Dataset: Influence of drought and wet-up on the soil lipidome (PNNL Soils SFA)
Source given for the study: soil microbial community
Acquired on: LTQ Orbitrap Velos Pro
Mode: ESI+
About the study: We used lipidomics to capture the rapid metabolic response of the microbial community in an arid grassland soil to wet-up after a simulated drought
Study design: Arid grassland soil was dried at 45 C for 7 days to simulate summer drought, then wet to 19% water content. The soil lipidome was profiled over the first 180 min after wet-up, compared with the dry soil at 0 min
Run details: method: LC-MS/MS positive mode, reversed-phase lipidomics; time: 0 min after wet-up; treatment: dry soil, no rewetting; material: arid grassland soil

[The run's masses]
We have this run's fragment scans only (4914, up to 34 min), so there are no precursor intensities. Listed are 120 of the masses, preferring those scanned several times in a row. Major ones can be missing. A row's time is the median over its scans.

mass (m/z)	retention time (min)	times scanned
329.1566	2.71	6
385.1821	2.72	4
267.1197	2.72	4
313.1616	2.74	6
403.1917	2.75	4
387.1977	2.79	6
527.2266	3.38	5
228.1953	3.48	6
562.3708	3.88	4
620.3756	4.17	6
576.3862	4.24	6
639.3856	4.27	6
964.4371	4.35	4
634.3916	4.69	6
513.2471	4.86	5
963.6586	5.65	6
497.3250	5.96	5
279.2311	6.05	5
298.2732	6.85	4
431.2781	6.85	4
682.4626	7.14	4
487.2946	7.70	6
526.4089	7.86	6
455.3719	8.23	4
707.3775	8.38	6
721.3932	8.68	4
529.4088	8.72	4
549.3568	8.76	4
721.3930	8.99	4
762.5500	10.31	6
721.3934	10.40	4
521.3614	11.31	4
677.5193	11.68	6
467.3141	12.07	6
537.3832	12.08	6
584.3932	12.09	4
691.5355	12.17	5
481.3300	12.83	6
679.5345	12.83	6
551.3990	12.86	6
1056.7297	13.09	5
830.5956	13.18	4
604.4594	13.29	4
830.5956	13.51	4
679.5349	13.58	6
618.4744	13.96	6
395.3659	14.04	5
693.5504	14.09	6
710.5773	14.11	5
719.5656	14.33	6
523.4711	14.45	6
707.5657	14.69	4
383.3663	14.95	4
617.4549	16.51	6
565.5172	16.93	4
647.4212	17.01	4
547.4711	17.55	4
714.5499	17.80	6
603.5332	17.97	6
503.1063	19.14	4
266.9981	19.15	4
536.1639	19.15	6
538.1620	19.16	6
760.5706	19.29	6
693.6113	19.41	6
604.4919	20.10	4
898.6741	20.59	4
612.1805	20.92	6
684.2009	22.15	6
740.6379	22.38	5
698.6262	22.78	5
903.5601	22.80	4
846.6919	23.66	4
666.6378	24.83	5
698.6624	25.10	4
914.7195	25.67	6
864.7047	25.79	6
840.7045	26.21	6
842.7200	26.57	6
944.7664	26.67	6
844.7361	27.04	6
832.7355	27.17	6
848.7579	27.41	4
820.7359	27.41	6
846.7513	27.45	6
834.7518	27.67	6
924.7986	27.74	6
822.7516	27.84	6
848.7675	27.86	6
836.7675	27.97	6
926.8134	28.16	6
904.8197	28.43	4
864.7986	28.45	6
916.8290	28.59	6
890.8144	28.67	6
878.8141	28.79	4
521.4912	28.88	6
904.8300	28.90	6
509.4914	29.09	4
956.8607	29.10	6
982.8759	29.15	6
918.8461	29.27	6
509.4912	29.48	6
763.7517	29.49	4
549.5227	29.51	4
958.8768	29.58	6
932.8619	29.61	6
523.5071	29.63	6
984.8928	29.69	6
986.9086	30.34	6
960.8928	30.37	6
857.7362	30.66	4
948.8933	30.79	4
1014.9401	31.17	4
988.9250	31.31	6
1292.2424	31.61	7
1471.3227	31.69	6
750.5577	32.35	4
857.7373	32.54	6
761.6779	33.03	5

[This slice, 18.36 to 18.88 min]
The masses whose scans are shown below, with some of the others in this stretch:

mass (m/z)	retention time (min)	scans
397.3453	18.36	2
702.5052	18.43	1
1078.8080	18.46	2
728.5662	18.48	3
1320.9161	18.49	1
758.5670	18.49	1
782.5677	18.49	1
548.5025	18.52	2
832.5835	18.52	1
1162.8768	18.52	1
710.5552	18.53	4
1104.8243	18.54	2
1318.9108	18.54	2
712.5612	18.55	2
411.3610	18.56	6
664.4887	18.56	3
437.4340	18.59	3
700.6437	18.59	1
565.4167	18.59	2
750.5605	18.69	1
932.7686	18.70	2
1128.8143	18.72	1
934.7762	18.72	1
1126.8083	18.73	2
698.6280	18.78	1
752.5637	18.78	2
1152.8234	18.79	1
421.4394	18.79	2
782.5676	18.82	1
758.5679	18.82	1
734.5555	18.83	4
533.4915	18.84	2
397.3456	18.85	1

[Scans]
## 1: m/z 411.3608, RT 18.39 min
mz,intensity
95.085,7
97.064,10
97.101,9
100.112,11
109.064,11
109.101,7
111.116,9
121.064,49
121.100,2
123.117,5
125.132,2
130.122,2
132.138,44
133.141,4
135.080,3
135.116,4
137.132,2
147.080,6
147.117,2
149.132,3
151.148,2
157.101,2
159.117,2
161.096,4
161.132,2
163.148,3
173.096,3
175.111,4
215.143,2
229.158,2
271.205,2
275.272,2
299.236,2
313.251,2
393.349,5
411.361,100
C29H47O+; most likely C29H46O as [M+H]+. No structure assigned.
Chance of each structure for C29H46O [M+H]+:
- CCC(CCC(C)C1CCC2C3CC=C4CC(=O)C=CC4(C)C3CCC12C)C(C)C (48%)
- 5DFB5B8A-B23B-476A-A16D-E3081D5A7195, CCC(CCC(C)C1CCC2C3CCC4=CC=CC(=O)C4(C)C3CCC12C)C(C)C (5%)
- none of these (47%)

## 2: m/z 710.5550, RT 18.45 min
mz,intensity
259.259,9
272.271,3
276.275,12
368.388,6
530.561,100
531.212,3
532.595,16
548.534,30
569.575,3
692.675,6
Ion formula probably C41H76NO8+. A better scan would help confirm this.

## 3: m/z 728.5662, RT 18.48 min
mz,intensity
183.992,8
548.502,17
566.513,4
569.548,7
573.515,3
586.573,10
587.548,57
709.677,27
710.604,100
Neutral losses: C6H12O6 to 548.502. Ion formula probably C41H78NO9+. A better scan would help confirm this. Some main peaks are unassigned, so the spectrum may be mixed.

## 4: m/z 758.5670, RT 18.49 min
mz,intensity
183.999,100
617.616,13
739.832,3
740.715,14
The ion is C42H81NO8P+. A better scan would help confirm this.

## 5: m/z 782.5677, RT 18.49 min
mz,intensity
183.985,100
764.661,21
Ion formula probably C44H81NO8P+. Some main peaks are unassigned, so the spectrum may be mixed.

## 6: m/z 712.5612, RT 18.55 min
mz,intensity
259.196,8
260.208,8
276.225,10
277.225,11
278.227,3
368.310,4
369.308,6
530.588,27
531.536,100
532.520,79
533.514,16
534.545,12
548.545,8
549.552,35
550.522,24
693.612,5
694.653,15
Ion formula probably C41H76NO8+. The selected precursor is its M+2 isotope peak.

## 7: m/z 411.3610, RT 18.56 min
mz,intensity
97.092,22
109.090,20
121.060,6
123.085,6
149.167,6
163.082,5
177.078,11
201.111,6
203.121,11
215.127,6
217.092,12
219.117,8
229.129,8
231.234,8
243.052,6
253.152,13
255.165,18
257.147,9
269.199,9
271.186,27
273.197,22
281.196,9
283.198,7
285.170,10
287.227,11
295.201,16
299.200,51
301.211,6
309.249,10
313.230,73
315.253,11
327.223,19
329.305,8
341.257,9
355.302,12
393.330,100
The ion is C29H47O+. A better scan would help confirm this. Some main peaks are unassigned, so the spectrum may be mixed.

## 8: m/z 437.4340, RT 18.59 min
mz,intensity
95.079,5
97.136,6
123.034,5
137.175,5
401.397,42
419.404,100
Ion formula probably C29H57O2+. A better scan would help confirm this.

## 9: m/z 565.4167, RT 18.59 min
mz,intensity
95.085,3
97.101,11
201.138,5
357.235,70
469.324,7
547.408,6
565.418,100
Fragments with one fitting formula: 97.101 C7H13+. Tentative formulas, best first: C36H57N2OS+ 0.42.

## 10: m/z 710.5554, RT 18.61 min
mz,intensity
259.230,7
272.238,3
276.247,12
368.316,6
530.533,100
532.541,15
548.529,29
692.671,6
Ion formula probably C41H76NO8+. A better scan would help confirm this.

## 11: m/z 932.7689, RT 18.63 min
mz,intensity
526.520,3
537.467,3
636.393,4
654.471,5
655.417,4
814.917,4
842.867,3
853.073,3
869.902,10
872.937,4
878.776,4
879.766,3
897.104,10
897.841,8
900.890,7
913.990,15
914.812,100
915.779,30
Ion formula probably C60H102NO6+.

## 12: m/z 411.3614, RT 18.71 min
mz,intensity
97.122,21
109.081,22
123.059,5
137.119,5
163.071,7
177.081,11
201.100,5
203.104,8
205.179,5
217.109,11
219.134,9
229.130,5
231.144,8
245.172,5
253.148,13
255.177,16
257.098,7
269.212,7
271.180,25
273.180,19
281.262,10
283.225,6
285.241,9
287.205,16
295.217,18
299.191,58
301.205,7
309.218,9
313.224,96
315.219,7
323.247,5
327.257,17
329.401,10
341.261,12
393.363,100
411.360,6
The ion is C29H47O+. A better scan would help confirm this. Some main peaks are unassigned, so the spectrum may be mixed.

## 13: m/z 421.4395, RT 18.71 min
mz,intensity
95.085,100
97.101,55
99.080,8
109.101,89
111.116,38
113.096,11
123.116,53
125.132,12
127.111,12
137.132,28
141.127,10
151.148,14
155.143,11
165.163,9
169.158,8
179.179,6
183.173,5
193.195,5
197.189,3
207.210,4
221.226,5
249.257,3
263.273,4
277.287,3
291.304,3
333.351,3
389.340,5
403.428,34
Neutral losses: H2O to 403.428. Assigned ions: 109.101 C8H13+, 97.101 C7H13+, 95.085 C7H11+. C29H57O+; most likely C29H56O as [M+H]+. No structure assigned.
Chance of each structure for C29H56O [M+H]+:
- nonacos-10-en-2-one, CCCCCCCCCCCCCCCCCCC=CCCCCCCCC(C)=O (18%)
- none of these (82%)

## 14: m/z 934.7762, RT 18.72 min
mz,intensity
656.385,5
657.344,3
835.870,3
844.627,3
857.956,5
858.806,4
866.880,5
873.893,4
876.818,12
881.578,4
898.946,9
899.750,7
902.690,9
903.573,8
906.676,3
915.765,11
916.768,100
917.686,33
Neutral losses: H2O to 916.768. Ion formula probably C60H102NO6+. The selected precursor is its M+2 isotope peak.

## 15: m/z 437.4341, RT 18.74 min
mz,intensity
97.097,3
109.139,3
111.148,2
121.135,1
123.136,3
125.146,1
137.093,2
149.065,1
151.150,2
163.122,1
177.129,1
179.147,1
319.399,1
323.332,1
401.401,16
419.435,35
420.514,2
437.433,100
The ion is C29H57O2+. A better scan would help confirm this.

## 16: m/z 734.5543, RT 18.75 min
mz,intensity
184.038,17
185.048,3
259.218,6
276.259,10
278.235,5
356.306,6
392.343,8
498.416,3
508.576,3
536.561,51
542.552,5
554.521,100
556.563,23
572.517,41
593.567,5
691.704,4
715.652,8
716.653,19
The ion is C43H76NO8+. A better scan would help confirm this.

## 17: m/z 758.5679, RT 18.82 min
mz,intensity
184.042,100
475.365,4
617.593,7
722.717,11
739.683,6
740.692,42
Ion formula probably C42H81NO8P+. A better scan would help confirm this.

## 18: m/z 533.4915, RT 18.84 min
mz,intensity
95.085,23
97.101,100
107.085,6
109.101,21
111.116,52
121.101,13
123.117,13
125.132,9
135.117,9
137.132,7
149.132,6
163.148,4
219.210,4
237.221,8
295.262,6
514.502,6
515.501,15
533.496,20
Ion formula probably C35H65O3+.

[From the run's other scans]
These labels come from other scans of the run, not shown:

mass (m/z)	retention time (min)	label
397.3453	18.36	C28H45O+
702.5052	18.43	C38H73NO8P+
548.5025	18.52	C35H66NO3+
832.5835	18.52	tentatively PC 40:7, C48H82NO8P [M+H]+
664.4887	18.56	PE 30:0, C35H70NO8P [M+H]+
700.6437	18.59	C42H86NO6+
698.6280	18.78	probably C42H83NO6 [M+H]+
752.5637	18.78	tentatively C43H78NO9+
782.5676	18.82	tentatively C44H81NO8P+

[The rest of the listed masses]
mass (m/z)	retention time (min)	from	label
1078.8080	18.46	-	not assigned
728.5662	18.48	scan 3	tentatively C41H78NO9+ (the spectrum may be mixed)
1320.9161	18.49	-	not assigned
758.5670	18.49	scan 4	probably C42H81NO8P+
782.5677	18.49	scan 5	tentatively C44H81NO8P+ (the spectrum may be mixed)
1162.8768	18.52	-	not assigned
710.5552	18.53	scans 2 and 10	tentatively C41H76NO8+
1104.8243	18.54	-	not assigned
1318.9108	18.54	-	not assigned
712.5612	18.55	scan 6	perhaps an isotope peak of C41H76NO8+
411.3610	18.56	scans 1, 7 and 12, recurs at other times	probably C29H46O [M+H]+ (perhaps background, or a peak's tail)
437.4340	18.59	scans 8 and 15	tentatively C29H57O2+
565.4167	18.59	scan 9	not assigned
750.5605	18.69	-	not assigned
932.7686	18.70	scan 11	tentatively C60H102NO6+
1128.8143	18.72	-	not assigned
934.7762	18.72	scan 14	perhaps an isotope peak of C60H102NO6+
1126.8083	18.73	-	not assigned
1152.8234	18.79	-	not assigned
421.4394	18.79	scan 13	probably C29H56O [M+H]+
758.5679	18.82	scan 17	tentatively C42H81NO8P+
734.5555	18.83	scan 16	probably C43H76NO8+
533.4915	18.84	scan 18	tentatively C35H65O3+
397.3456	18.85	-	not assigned